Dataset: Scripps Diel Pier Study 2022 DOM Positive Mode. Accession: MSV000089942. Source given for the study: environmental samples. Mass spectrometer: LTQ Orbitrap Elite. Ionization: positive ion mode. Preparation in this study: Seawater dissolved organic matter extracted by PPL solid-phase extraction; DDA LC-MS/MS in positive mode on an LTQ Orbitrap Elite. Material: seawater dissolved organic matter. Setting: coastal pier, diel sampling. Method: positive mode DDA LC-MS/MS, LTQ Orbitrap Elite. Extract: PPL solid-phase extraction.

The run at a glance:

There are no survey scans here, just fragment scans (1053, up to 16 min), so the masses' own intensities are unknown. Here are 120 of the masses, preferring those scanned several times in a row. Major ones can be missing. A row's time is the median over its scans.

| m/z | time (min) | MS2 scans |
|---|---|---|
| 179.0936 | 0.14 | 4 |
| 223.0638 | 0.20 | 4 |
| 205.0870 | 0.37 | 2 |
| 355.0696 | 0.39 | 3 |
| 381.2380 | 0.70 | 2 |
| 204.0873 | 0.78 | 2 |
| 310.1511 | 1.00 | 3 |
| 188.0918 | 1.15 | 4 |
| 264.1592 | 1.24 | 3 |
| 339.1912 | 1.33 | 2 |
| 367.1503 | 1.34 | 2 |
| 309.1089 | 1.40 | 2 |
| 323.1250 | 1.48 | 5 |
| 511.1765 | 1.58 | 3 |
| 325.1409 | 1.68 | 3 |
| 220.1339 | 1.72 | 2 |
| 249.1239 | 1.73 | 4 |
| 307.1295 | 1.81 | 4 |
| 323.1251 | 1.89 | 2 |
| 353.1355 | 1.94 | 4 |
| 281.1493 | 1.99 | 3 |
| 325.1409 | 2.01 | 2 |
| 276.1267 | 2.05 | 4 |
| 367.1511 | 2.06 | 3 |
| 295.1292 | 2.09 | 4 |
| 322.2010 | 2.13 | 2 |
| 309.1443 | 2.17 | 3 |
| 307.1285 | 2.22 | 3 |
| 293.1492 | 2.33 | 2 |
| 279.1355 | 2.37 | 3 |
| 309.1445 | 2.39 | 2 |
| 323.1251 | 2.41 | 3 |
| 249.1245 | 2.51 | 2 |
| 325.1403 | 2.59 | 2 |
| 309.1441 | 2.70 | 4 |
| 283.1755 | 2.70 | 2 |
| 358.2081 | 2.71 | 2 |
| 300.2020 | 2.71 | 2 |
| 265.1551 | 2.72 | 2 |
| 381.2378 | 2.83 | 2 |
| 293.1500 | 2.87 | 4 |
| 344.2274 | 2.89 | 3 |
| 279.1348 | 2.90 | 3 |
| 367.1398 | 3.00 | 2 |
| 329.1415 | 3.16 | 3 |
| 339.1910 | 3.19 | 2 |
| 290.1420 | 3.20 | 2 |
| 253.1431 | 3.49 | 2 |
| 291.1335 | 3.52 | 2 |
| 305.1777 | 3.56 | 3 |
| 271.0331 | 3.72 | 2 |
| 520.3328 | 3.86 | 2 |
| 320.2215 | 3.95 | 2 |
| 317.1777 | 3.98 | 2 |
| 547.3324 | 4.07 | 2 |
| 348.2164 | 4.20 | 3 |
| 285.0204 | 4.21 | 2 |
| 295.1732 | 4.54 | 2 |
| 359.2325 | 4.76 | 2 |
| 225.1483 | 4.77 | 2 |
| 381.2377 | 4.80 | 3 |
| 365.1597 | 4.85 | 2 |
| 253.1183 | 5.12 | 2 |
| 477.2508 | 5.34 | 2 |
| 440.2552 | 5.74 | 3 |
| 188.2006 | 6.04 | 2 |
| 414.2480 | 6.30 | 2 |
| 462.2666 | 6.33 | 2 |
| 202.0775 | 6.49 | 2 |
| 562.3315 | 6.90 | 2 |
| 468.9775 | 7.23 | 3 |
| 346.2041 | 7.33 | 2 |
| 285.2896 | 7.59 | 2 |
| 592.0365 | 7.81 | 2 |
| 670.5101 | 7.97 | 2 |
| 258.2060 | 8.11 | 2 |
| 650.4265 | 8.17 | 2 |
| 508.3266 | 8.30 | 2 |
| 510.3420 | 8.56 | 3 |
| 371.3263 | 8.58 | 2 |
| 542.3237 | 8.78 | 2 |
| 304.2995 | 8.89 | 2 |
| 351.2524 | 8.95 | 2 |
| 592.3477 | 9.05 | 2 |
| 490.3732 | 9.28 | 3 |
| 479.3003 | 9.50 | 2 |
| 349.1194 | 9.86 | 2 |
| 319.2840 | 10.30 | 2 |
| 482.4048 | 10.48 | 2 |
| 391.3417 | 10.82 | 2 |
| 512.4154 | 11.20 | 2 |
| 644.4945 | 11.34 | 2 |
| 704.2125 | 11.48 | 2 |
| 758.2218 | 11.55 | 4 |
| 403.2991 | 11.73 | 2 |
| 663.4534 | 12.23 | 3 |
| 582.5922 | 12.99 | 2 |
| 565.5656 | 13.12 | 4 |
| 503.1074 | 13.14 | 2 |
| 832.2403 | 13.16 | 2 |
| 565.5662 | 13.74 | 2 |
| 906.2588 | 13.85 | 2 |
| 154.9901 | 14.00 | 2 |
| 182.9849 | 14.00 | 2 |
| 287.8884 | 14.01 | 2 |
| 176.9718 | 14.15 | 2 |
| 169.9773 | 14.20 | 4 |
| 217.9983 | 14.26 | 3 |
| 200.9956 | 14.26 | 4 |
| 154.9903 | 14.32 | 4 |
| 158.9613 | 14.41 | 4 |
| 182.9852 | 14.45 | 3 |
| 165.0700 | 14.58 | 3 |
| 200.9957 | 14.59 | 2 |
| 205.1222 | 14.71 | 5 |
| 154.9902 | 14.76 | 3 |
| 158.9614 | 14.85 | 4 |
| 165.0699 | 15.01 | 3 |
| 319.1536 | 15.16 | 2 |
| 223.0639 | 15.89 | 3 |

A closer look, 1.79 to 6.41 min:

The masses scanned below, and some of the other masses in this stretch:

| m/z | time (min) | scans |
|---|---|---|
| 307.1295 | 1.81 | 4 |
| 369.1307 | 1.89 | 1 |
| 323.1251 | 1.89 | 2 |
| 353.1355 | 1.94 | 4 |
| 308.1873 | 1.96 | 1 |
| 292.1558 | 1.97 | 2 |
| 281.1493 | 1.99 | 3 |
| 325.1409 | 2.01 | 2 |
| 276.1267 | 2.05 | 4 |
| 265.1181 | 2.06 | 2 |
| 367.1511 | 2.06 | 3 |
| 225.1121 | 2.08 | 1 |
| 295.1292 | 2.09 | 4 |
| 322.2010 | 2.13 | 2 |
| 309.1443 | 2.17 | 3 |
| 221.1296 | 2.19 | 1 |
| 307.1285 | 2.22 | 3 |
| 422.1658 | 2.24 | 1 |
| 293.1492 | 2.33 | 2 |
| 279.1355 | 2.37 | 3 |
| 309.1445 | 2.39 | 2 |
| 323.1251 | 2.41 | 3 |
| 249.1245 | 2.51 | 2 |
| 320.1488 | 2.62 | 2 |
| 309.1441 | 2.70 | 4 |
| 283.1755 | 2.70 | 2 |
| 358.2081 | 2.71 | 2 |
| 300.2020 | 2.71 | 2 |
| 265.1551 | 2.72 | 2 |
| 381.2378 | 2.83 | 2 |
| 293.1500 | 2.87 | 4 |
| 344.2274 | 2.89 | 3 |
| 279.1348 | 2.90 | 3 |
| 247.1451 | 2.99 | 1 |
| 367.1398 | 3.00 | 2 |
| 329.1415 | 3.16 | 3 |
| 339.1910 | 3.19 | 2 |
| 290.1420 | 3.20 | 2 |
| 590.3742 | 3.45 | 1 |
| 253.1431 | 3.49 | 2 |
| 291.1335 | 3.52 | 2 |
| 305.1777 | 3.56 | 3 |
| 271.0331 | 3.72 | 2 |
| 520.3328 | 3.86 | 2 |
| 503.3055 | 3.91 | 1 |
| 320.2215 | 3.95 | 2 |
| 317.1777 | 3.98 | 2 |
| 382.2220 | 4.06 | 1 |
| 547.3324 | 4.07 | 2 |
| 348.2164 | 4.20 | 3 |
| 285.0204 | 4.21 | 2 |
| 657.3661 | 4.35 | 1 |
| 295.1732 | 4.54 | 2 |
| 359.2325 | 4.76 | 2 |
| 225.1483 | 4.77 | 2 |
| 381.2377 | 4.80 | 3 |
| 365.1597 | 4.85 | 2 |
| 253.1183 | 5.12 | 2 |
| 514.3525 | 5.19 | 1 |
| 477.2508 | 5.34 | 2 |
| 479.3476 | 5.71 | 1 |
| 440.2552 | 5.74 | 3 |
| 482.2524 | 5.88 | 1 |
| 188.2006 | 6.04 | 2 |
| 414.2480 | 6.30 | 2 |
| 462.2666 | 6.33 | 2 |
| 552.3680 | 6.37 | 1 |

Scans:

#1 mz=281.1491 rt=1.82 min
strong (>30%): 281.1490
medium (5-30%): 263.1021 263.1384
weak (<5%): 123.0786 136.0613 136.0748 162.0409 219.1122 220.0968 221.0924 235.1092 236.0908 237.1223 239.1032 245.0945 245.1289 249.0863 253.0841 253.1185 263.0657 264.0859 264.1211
Ion formula C14H21N2O4+; adduct and structure open. Another ion of the same compound would help confirm this.

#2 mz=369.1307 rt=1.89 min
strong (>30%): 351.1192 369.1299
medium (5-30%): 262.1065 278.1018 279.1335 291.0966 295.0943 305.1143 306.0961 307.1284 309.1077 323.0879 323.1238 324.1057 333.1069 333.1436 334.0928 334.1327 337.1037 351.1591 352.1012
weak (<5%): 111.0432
Precursor loses H2O to 351.1192, CH2O2 to 323.1238, C2H4O2 to 309.1077, CH2O2 + H2O to 305.1143. Fragments with one fitting formula: 111.0432 C6H7O2+.

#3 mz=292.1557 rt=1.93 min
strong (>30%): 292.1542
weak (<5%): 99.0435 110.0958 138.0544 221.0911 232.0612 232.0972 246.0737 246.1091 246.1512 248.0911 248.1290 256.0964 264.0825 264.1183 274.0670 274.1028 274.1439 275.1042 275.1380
Precursor loses H2O to 274.1439. Fragments with one fitting formula: 138.0544 C7H8NO2+, 110.0958 C7H12N+, 99.0435 C5H7O2+.

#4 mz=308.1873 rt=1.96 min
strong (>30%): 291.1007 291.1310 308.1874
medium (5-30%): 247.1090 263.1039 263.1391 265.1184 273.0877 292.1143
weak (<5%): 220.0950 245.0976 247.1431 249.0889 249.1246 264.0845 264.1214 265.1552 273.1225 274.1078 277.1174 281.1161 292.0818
Reads as metal adduct ion. (p = 0.80)

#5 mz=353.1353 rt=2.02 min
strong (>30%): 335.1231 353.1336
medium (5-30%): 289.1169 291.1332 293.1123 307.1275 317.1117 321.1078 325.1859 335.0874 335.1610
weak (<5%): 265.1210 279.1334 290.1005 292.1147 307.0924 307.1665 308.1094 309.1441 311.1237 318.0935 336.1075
Precursor loses H2O to 335.1231, CH4O to 321.1078, CO2 to 309.1441, C2H4O2 to 293.1123.

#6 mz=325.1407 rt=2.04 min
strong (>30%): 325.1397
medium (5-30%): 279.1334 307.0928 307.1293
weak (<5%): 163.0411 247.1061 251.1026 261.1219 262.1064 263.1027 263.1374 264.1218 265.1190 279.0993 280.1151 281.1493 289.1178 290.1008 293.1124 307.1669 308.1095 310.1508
Precursor loses H2O to 307.1293, CH4O to 293.1124, 2 H2O to 289.1178, CH2O2 to 279.1334.

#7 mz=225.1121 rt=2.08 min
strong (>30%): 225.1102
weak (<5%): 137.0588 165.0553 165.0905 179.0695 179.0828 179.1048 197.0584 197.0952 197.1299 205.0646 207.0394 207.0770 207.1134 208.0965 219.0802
Best ion formula, uncertain: C12H17O4+. This spectrum alone may not be enough to confirm it.

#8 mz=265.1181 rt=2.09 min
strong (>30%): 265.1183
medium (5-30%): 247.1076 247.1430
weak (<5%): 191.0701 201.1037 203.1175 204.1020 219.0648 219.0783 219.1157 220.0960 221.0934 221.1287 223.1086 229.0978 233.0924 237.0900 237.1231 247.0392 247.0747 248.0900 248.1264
Best ion formula, uncertain: C13H17N2O4+. This spectrum alone may not be enough to confirm it. (p = 0.82).
Fragment ions: m/z 265.1183 C13H17N2O4+ (precursor); m/z 248.0900 C13H14NO4+; m/z 247.1076 C13H15N2O3+; m/z 237.1231 C12H17N2O3+; m/z 220.0960 C12H14NO3+; m/z 219.0648 C12H11O4+; m/z 203.1175 C12H15N2O+

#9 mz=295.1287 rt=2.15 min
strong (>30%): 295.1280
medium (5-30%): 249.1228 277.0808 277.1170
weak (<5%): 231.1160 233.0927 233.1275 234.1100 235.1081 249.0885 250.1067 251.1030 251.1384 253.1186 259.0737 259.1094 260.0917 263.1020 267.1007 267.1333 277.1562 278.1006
Ion formula C14H19N2O5+; adduct and structure open. (p = 1.00).
Fragment ions: m/z 295.1280 C14H19N2O5+ (precursor); m/z 278.1006 C14H16NO5+; m/z 277.1170 C14H17N2O4+; m/z 267.1333 C13H19N2O4+; m/z 263.1020 C13H15N2O4+; m/z 251.1384 C13H19N2O3+; m/z 250.1067 C13H16NO4+; m/z 249.1228 C13H17N2O3+; m/z 233.1275 C13H17N2O2+

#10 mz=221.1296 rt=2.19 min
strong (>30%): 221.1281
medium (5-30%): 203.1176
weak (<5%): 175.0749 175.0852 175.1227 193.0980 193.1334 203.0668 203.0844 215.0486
Precursor loses H2O to 203.1176, CH2O2 to 175.1227.

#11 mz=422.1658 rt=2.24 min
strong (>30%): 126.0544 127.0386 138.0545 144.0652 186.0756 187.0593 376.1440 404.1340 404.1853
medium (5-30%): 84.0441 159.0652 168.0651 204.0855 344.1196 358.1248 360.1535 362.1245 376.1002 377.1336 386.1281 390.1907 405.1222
Fragments with one fitting formula: 168.0651 C8H10NO3+, 144.0652 C6H10NO3+, 138.0545 C7H8NO2+, 127.0386 C6H7O3+, 126.0544 C6H8NO2+, 84.0441 C4H6NO+.

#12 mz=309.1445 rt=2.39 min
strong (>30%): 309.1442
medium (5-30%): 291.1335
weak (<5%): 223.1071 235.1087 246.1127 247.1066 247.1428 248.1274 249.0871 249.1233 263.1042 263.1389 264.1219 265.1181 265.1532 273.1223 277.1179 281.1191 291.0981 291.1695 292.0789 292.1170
Ion formula C15H21N2O5+; adduct and structure open. (p = 1.00).
Fragment ions: m/z 309.1442 C15H21N2O5+ (precursor); m/z 292.1170 C15H18NO5+; m/z 291.1335 C15H19N2O4+; m/z 277.1179 C14H17N2O4+; m/z 273.1223 C15H17N2O3+; m/z 265.1532 C14H21N2O3+; m/z 265.1181 C13H17N2O4+; m/z 264.1219 C14H18NO4+; m/z 249.1233 C13H17N2O3+; m/z 248.1274 C14H18NO3+; m/z 247.1428 C14H19N2O2+; m/z 247.1066 C13H15N2O3+; m/z 223.1071 C11H15N2O3+

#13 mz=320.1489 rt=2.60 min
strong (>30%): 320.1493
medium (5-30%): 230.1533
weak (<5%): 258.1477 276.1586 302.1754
Ion formula C17H22NO5+; adduct and structure open. (p = 0.99).
Fragment ions: m/z 320.1493 C17H22NO5+ (precursor); m/z 276.1586 C16H22NO3+; m/z 258.1477 C16H20NO2+; m/z 230.1533 C15H20NO+

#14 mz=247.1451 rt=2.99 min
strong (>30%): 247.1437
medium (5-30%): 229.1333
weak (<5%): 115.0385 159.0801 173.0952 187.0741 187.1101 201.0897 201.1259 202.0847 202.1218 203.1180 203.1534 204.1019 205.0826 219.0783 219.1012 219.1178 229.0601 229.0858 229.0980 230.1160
Precursor loses H2O to 229.1333.

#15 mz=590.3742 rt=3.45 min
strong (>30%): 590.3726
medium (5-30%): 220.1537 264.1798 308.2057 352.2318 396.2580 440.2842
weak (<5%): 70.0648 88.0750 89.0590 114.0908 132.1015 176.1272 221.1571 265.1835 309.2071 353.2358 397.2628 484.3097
Best ion formula, uncertain: C26H56NO13+. (p = 0.53).
Candidates for C26H55NO13 [M+H]+, with the chance of each: OCCOCCOCCOCCOCCOCCNCCOCCOCCOCCOCCOCCOCCO: 0.06; NCCOCCOCCOCCOCCOCCOCCOCCOCCOCCOCCOCCOCCO: 0.05; none of these: 0.89
Fragment ions: m/z 590.3726 C26H56NO13+ (precursor); m/z 484.3097 C22H46NO10+; m/z 440.2842 C20H42NO9+; m/z 396.2580 C18H38NO8+; m/z 352.2318 C16H34NO7+; m/z 308.2057 C14H30NO6+; m/z 264.1798 C12H26NO5+; m/z 220.1537 C10H22NO4+; m/z 176.1272 C8H18NO3+; m/z 132.1015 C6H14NO2+; m/z 114.0908 C6H12NO+; m/z 89.0590 C4H9O2+; m/z 88.0750 C4H10NO+; m/z 70.0648 C4H8N+

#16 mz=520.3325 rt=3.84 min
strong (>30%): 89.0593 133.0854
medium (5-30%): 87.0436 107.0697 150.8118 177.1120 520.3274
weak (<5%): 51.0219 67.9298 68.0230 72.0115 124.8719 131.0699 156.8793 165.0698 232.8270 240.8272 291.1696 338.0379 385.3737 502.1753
undecaethylene glycol, OCCOCCOCCOCCOCCOCCOCCOCCOCCOCCOCCO; C22H46O12, [M+NH4]+. No standard was run. (p = 0.93).
Candidates for C22H46O12 [M+NH4]+, with the chance of each: undecaethylene glycol, OCCOCCOCCOCCOCCOCCOCCOCCOCCOCCOCCO: 0.93; none of these: 0.07
Fragment ions: m/z 520.3274 C22H50NO12+ (precursor); m/z 177.1120 C8H17O4+; m/z 165.0698 C13H9+; m/z 133.0854 C6H13O3+; m/z 131.0699 C6H11O3+; m/z 107.0697 C4H11O3+; m/z 89.0593 C4H9O2+; m/z 87.0436 C4H7O2+

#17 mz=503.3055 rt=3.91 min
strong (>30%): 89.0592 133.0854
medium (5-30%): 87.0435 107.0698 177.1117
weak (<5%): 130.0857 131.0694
Elutes with scan 16, and together they fit one molecule, C22H46O12, as [M+NH4]+ there and [M+H]+ here. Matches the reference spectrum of undecaethylene glycol. Formula C22H46O12, ion [M+H]+, structure OCCOCCOCCOCCOCCOCCOCCOCCOCCOCCOCCO.
Fragment ions: m/z 177.1117 C8H17O4+; m/z 133.0854 C6H13O3+; m/z 131.0694 C6H11O3+; m/z 107.0698 C4H11O3+; m/z 89.0592 C4H9O2+; m/z 87.0435 C4H7O2+

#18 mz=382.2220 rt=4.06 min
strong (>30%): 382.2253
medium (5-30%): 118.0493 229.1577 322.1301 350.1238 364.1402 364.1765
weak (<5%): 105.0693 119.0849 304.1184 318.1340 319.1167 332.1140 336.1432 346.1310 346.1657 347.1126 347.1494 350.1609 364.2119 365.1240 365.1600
Fragments with one fitting formula: 119.0849 C9H11+, 118.0493 C4H8NO3+, 105.0693 C8H9+.

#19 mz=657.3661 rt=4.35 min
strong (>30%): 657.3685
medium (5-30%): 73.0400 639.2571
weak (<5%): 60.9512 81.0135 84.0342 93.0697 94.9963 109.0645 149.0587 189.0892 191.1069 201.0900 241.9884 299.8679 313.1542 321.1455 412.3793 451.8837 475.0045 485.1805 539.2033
Fragments with one fitting formula: 109.0645 C7H9O+, 93.0697 C7H9+.

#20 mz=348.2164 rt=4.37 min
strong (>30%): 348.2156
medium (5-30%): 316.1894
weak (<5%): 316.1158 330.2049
Likely formula C20H29NO4 ([M+H]+, ion C20H30NO4+). (p = 0.90).
Fragment ions: m/z 348.2156 C20H30NO4+ (precursor); m/z 330.2049 C20H28NO3+; m/z 316.1894 C19H26NO3+

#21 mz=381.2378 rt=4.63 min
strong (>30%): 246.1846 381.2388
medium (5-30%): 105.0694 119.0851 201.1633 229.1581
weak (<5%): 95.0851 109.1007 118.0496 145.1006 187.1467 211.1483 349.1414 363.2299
Formula C20H32N2O5 ([M+H]+), rings plus double bonds: 6. No structure assigned.
Fragment ions: m/z 381.2388 C20H33N2O5+ (precursor); m/z 246.1846 C16H24NO+; m/z 229.1581 C16H21O+; m/z 201.1633 C15H21+; m/z 187.1467 C14H19+; m/z 145.1006 C11H13+; m/z 119.0851 C9H11+; m/z 118.0496 C4H8NO3+; m/z 109.1007 C8H13+; m/z 105.0694 C8H9+; m/z 95.0851 C7H11+

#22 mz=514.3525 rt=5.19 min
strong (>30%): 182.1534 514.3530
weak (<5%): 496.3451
Best ion formula, uncertain: C31H48NO5+. (p = 0.71).
Fragment ions: m/z 514.3530 C31H48NO5+ (precursor); m/z 182.1534 C11H20NO+

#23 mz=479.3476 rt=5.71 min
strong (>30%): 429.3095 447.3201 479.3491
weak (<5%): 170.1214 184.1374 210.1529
Tentative formulas, best first: C27H47N2O5+, score 0.80. If C27H47N2O5+: peaks explained: 447.3201 C26H43N2O4+, 429.3095 C26H41N2O3+. Precursor loses CH4O to 447.3201.

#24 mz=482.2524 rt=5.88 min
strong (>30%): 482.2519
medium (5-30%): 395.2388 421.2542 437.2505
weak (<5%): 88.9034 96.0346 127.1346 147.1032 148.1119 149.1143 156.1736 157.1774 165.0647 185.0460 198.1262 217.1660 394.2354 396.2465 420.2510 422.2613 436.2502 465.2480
Fragments with one fitting formula: 165.0647 C8H9N2O2+, 156.1736 C10H22N+.

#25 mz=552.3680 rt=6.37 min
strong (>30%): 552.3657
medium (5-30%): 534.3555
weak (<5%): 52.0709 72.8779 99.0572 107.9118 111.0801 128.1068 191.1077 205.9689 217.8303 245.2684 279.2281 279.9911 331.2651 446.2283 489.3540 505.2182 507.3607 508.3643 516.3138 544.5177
Precursor loses H2O to 534.3555. Fragments with one fitting formula: 128.1068 C7H14NO+, 111.0801 C7H11O+.

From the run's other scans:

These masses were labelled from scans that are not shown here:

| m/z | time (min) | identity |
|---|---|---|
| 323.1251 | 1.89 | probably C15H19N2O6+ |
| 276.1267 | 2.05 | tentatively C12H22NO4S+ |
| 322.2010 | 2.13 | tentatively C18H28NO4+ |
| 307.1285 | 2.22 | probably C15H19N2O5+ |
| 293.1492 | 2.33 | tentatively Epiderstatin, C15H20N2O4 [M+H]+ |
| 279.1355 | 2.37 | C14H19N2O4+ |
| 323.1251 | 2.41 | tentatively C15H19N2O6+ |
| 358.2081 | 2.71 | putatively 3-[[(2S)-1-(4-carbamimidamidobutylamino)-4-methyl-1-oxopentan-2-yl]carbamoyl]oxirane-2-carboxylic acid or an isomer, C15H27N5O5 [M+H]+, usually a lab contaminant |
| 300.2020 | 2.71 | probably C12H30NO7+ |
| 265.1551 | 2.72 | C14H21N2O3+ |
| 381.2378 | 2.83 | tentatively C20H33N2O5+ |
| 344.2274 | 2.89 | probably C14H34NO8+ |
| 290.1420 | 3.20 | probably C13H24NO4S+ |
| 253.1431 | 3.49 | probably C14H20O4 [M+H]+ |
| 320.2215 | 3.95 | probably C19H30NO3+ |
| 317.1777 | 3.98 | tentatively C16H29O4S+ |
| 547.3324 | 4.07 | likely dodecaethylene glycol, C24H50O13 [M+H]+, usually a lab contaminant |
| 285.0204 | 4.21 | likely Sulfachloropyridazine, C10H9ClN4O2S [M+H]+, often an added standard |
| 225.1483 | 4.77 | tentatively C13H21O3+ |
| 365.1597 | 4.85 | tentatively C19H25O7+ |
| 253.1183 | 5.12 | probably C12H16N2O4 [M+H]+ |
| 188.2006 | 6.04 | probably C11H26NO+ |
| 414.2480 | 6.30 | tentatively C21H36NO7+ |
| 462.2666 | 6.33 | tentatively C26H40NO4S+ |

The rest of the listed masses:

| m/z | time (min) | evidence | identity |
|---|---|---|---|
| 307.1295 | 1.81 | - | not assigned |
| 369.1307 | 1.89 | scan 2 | not assigned |
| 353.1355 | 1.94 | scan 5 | not assigned |
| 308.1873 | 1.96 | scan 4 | probably a metal adduct ion |
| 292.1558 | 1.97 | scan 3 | not assigned |
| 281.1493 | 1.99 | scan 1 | probably C14H21N2O4+ |
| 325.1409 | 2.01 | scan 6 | not assigned |
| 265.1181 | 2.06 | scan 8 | tentatively C13H17N2O4+ |
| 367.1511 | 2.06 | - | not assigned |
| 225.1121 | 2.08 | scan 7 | tentatively C12H17O4+ |
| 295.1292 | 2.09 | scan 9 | C14H19N2O5+ |
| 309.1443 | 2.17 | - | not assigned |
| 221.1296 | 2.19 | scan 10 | not assigned |
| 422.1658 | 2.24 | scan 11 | not assigned |
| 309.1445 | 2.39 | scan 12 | C15H21N2O5+ |
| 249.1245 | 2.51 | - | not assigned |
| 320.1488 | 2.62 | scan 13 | C17H22NO5+ |
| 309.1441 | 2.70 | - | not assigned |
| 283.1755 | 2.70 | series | likely a PEG-type polymer or detergent, in a series 44.026 Da apart in neutral mass |
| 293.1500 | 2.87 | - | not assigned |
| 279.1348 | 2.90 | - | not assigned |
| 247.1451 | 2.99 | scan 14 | not assigned |
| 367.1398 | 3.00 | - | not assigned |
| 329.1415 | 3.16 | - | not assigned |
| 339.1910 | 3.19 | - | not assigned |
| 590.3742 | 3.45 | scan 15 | tentatively C26H56NO13+ |
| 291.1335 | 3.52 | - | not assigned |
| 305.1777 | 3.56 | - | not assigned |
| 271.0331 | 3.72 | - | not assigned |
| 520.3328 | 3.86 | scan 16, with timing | probably [M+NH4]+ of the molecule that gives 503.3055 (putatively undecaethylene glycol), usually a lab contaminant |
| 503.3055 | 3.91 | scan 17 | putatively undecaethylene glycol, C22H46O12 [M+H]+, usually a lab contaminant |
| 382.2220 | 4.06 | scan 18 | not assigned |
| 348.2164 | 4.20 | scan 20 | probably C20H29NO4 [M+H]+ |
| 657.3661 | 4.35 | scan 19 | not assigned |
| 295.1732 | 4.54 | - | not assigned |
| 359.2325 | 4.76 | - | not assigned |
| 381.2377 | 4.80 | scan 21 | probably C20H32N2O5 [M+H]+ |
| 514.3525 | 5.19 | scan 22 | tentatively C31H48NO5+ |
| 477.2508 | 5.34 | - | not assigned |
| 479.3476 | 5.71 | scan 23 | not assigned |
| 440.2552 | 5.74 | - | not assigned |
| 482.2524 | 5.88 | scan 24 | not assigned |
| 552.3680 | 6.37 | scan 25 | not assigned |

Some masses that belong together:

- At 3.91 min, 2 masses probably come from one molecule, putatively undecaethylene glycol (C22H46O12), usually a lab contaminant: 503.3055 [M+H]+ and 520.3328 [M+NH4]+.